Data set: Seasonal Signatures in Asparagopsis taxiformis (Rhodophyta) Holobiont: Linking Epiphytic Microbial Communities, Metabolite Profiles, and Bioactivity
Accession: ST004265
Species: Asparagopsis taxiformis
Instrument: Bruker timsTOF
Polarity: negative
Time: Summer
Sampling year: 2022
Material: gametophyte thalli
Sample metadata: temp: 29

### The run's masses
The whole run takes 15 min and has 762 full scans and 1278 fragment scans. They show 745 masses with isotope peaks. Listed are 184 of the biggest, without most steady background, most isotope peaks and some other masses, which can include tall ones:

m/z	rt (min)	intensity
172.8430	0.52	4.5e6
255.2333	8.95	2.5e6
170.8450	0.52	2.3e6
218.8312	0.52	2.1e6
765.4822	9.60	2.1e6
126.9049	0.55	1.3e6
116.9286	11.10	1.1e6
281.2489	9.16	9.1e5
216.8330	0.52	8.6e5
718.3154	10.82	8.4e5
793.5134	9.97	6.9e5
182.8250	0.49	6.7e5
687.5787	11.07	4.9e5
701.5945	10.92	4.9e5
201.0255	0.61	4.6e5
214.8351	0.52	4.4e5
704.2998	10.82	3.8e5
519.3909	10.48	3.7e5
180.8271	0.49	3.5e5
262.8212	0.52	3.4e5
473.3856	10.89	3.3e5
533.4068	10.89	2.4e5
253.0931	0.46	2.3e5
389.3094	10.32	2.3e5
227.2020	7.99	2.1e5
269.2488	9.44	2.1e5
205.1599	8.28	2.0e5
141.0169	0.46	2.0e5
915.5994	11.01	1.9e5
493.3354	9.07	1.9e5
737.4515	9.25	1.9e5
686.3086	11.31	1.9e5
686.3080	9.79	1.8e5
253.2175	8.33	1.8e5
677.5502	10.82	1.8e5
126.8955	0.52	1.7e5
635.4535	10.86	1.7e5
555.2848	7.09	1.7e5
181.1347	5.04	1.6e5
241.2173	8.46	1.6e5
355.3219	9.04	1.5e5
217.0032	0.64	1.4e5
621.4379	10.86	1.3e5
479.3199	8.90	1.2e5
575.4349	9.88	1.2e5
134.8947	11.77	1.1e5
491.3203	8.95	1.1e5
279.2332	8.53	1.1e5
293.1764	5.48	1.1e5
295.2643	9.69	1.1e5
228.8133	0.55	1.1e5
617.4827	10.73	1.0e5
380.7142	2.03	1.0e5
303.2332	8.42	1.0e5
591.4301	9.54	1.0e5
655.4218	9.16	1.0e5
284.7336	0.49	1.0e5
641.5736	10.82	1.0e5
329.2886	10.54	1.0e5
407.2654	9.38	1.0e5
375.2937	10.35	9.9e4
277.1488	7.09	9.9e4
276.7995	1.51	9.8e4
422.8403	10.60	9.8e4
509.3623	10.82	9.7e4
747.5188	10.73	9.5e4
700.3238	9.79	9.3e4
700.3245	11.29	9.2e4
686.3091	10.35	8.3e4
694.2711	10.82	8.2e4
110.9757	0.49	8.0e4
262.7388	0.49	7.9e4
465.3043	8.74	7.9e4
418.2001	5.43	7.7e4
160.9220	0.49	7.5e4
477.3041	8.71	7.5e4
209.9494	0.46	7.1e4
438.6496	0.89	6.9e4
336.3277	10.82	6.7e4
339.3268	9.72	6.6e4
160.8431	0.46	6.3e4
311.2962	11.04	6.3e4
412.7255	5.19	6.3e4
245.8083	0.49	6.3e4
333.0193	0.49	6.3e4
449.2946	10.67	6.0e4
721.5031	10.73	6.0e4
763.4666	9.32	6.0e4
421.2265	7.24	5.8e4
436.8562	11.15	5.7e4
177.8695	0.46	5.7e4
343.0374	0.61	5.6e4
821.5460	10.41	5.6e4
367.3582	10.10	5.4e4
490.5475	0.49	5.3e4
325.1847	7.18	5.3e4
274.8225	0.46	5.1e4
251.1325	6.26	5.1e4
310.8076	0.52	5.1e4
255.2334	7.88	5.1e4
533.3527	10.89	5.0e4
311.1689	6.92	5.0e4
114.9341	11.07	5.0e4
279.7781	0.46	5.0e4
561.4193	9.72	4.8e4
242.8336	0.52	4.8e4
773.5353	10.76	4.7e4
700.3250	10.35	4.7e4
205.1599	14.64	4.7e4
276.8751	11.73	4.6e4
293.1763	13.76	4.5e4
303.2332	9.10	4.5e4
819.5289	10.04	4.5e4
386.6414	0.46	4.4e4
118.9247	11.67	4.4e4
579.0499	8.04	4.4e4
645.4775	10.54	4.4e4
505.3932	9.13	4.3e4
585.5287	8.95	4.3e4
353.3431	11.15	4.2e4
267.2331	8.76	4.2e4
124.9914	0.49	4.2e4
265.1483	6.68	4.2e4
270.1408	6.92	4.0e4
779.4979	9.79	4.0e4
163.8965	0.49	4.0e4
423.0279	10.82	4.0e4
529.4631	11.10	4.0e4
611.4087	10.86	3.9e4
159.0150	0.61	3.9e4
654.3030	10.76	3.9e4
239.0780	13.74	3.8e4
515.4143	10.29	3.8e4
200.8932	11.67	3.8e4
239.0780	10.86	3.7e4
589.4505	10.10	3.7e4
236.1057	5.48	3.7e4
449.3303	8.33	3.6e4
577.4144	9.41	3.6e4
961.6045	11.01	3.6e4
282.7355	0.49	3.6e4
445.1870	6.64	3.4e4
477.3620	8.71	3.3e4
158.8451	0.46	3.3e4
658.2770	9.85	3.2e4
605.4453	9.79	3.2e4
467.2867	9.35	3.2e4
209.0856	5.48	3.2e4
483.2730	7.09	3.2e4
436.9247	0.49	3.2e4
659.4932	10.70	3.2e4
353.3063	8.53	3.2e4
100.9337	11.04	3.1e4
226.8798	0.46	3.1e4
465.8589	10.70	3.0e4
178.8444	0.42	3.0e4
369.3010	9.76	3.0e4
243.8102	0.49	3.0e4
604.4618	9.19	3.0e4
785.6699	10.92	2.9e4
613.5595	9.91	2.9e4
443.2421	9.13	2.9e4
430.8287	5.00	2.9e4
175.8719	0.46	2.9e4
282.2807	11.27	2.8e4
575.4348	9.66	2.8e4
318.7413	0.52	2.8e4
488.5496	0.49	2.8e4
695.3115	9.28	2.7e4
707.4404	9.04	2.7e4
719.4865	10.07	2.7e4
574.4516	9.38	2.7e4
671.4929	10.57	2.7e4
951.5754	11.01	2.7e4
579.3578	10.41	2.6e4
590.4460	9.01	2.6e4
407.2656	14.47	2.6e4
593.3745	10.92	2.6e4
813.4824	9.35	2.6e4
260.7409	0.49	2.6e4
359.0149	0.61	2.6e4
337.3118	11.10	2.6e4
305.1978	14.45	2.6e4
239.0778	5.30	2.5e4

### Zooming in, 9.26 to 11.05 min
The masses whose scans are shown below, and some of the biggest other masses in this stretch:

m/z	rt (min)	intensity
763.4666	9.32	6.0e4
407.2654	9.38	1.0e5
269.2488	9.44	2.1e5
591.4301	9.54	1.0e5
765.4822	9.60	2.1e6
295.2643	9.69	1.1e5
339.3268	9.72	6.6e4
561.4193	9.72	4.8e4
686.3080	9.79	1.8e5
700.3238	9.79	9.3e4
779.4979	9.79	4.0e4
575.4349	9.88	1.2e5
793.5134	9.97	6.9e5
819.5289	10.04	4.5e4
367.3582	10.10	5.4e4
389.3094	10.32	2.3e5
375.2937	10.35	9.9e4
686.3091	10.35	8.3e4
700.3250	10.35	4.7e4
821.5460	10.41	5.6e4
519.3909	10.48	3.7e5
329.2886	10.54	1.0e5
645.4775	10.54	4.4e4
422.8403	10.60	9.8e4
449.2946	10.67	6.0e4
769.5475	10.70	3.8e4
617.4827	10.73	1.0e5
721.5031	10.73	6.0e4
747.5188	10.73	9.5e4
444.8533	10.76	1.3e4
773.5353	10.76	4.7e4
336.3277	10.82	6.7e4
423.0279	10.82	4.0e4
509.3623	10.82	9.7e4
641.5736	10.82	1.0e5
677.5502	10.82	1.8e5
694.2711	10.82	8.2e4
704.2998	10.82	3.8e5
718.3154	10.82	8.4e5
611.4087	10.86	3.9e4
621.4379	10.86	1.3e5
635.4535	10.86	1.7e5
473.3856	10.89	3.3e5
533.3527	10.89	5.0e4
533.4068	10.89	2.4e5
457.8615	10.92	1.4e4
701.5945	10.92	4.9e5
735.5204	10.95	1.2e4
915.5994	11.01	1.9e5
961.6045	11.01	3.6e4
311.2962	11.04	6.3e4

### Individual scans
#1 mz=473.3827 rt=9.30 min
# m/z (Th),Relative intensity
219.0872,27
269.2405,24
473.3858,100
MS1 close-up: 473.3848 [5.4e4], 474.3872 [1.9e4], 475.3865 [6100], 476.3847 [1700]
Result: Best ion formula, uncertain: C27H53O6-. Another ion of the same compound would help confirm this.
Peak formulas, by exact mass: 219.0872 = C9H15O6-; 473.3858 = C27H53O6- precursor

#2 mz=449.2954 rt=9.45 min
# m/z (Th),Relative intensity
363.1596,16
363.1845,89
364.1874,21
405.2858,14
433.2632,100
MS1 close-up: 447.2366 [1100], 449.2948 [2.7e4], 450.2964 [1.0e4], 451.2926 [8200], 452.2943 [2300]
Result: Candidate ion formulas, none certain: C26H42ClN2O2-, score 0.09. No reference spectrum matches.

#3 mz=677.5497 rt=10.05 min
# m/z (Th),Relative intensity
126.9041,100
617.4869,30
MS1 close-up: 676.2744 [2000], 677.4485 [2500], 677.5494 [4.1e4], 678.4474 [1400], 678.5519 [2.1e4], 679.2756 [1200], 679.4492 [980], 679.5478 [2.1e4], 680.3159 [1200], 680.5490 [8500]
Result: Reads as inorganic or metal-containing ion. A better scan would help confirm this.

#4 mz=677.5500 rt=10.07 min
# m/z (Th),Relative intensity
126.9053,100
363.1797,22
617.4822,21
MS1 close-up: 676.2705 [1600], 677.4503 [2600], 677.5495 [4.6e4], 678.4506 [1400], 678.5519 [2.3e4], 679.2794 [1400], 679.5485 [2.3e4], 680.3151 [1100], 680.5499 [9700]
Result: Reads as inorganic or metal-containing ion. A better scan would help confirm this.

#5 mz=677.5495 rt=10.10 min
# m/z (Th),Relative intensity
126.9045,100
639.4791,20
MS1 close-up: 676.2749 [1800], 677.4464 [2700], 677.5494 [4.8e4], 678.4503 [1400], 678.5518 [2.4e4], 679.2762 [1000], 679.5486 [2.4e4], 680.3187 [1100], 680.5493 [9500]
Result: Reads as inorganic or metal-containing ion. A better scan would help confirm this.

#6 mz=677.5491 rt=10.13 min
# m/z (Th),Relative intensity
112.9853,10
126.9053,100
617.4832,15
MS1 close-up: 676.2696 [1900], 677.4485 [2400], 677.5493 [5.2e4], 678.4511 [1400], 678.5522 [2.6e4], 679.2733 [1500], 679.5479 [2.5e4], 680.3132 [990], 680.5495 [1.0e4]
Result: Reads as inorganic or metal-containing ion.

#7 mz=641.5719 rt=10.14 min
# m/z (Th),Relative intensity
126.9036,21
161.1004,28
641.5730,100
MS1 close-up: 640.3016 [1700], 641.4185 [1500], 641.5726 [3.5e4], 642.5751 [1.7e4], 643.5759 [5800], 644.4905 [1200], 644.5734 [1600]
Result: The ion is C39H77O6-. A better scan would help confirm this.

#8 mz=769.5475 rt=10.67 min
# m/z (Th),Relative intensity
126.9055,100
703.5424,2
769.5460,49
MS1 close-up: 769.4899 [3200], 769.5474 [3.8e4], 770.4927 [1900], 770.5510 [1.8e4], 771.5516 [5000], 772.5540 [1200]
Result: Best ion formula, uncertain: C43H77O11-. Some main peaks are unassigned, so the spectrum may be mixed.

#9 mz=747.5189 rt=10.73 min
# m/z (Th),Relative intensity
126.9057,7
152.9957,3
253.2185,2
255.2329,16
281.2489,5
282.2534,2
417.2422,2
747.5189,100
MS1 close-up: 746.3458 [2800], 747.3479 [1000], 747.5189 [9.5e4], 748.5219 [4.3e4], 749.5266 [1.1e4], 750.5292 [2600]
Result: phosphatidylglycerol (or its isomer BMP); PG 16:0_18:1; C40H77O10P; [M-H]-.
Peak formulas, by exact mass: 152.9957 = C3H6O5P-; 255.2329 = C16H31O2-; 281.2489 = C18H33O2-; 417.2422 = C21H38O6P-; 747.5189 = C40H76O10P- precursor

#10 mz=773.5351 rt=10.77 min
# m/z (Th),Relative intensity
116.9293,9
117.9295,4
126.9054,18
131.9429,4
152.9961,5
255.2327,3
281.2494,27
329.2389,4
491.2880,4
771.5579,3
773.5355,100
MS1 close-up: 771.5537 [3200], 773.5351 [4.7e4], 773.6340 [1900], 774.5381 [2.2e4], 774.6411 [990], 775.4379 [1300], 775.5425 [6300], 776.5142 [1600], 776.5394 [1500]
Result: Lipid: PG 18:1_18:1 (C42H79O10P, [M-H]-).
Peak formulas, by exact mass: 152.9961 = C3H6O5P-; 255.2327 = C16H31O2-; 281.2494 = C18H33O2-; 773.5355 = C42H78O10P- precursor

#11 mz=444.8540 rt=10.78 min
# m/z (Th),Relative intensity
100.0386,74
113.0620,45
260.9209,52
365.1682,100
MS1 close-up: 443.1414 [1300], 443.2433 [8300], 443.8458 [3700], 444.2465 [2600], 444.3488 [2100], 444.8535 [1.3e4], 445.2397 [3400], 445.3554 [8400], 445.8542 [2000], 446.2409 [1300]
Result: Reads as multiply charged ion. Another ion of the same compound would help confirm this. The spectrum may be mixed.

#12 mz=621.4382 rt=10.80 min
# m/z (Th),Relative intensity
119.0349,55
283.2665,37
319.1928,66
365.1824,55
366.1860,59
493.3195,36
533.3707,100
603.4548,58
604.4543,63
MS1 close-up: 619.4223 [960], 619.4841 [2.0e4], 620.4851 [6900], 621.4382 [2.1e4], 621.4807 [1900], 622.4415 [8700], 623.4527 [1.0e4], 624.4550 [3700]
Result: Best ion formula, uncertain: C36H61O8-. Some main peaks are unassigned, so the spectrum may be mixed.

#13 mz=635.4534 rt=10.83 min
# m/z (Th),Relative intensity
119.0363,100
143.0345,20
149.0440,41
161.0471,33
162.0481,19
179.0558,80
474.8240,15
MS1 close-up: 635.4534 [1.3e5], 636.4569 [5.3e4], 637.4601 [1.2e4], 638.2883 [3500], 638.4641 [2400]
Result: The ion is C37H63O8-. A better scan would help confirm this.

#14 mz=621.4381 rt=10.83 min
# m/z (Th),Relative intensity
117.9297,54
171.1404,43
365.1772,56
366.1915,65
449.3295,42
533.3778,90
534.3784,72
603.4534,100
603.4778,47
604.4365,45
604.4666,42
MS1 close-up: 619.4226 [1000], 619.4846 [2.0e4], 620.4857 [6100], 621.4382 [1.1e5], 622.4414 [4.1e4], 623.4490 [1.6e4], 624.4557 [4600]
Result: Appears at about the same time as scan 13, and together they fit one molecule, C35H60O6, as [M+CH3COO]- there and [M+HCOO]- here. That would make the ion C36H61O8-.

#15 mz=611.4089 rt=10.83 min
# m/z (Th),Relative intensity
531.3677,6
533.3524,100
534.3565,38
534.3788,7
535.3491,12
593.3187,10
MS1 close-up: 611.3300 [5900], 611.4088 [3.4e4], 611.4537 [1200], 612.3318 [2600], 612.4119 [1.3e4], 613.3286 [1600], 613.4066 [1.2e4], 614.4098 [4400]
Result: Comes out with scan 13, and together they fit one molecule, C35H60O6, as [M+CH3COO]- there and [M+Cl]- here. That would make the ion C35H60ClO6-.

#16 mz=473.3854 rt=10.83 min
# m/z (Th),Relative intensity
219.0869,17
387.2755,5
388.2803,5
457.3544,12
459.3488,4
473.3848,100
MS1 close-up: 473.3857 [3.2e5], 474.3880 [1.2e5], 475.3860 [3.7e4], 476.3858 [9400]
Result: Best ion formula, uncertain: C27H53O6-. Another ion of the same compound would help confirm this.
Peak formulas, by exact mass: 219.0869 = C9H15O6-; 387.2755 = C21H39O6- loss of C6H14; 457.3544 = C26H49O6- loss of CH4; 473.3848 = C27H53O6- precursor

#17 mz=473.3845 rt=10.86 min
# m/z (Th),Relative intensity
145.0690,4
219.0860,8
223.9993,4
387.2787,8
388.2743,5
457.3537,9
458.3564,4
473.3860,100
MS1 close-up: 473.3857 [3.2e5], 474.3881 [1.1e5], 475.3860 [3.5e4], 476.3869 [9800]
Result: Best ion formula, uncertain: C27H53O6-. Another ion of the same compound would help confirm this.

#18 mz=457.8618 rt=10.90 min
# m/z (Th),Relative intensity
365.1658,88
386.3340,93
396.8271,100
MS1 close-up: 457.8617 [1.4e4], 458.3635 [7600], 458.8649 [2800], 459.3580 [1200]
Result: Reads as multiply charged ion. Another ion of the same compound would help confirm this.

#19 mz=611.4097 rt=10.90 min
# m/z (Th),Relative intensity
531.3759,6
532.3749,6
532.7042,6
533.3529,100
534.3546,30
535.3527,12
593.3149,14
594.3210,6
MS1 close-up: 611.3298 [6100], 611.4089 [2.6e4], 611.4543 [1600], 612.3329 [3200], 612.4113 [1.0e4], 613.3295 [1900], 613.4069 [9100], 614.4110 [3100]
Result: Elutes with scan 13, and together they fit one molecule, C35H60O6, as [M+CH3COO]- there and [M+Cl]- here. So this ion is probably C35H60ClO6-.

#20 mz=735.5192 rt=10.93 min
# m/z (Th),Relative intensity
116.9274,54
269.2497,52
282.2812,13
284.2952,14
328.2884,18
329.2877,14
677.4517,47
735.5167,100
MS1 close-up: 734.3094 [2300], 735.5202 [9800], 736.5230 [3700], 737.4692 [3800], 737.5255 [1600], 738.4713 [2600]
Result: Best ion formula, uncertain: C39H76O10P-. A better scan would help confirm this.

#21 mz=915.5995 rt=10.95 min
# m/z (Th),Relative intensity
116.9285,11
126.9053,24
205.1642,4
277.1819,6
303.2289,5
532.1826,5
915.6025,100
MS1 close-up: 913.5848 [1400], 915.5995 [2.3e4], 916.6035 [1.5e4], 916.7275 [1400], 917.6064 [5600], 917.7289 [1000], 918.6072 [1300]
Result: Best ion formula, uncertain: C56H83O10-. A better scan would help confirm this.

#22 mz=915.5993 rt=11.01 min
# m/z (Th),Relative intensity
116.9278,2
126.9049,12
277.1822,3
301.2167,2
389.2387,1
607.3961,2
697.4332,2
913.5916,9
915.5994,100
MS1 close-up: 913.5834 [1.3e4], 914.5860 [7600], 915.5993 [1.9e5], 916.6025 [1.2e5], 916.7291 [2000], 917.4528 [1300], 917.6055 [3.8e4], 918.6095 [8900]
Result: Best ion formula, uncertain: C56H83O10-. A better scan would help confirm this.

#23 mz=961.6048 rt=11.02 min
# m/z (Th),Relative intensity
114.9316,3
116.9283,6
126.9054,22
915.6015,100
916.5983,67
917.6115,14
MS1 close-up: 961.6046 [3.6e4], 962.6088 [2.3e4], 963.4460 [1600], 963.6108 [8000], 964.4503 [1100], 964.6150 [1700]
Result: Elutes with scan 21, and the two masses fit one molecule, C56H84O10, as [M-H]- there and [M+HCOO]- here. That would make the ion C57H85O12-.
Peak formulas, by exact mass: 915.6015 = C56H83O10- loss of CH2O2; 917.6115 = C56H85O10- loss of CO2

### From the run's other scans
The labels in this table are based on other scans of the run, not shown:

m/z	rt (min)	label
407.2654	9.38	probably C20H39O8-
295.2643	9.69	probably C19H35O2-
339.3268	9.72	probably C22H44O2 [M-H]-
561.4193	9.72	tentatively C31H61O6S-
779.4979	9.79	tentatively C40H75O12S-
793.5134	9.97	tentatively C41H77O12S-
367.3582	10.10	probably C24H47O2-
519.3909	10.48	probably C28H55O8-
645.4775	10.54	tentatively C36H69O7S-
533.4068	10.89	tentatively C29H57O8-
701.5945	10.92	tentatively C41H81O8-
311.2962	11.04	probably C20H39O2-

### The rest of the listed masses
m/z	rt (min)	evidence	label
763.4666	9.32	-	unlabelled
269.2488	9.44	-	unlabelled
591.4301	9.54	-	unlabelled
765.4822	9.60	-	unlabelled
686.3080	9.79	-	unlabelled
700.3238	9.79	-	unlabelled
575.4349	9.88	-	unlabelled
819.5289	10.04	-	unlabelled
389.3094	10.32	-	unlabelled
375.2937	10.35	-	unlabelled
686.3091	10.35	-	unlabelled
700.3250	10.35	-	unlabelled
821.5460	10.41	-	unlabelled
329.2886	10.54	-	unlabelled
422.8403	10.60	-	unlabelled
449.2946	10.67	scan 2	unlabelled
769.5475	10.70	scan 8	tentatively C43H77O11- (the spectrum may be mixed)
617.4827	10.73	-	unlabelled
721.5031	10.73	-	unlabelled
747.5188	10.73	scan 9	PG 16:0_18:1 or its isomer BMP, C40H77O10P [M-H]-
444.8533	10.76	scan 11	probably a multiply charged ion
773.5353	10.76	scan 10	PG 18:1_18:1 or its isomer BMP, C42H79O10P [M-H]-
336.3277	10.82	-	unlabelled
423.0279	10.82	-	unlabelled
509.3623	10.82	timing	probably [M+Cl]- of the molecule that gives 533.4068 (tentatively C27H54O6)
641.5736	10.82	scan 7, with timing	probably [M-H]- of the molecule that gives 701.5945 (tentatively C39H78O6)
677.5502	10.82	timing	probably [M+Cl]- of the molecule that gives 701.5945 (tentatively C39H78O6)
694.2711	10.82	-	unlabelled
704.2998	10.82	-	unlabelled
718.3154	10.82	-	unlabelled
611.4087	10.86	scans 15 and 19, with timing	probably [M+Cl]- of the molecule that gives 635.4535 (C35H60O6)
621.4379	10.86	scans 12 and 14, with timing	probably [M+HCOO]- of the molecule that gives 635.4535 (C35H60O6)
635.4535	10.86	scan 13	probably C37H63O8-, which with 621.4379 and 611.4087 fits [M+CH3COO]- of C35H60O6
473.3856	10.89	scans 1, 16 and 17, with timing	probably [M-H]- of the molecule that gives 533.4068 (tentatively C27H54O6)
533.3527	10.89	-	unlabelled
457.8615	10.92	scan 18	probably a multiply charged ion
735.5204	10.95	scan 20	tentatively C39H76O10P-
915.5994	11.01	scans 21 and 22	tentatively C56H83O10-
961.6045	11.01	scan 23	tentatively C57H85O12-

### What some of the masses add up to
- At 10.86 min, 3 masses probably come from one molecule, C35H60O6: 635.4535 [M+CH3COO]-, 621.4379 [M+HCOO]- and 611.4087 [M+Cl]-.
- At 10.89 min, 3 masses probably come from one molecule, C27H54O6: 533.4068 [M+CH3COO]-, 473.3856 [M-H]- and 509.3623 [M+Cl]-.
- At 10.92 min, 3 masses probably come from one molecule, C39H78O6: 701.5945 [M+CH3COO]-, 641.5736 [M-H]- and 677.5502 [M+Cl]-.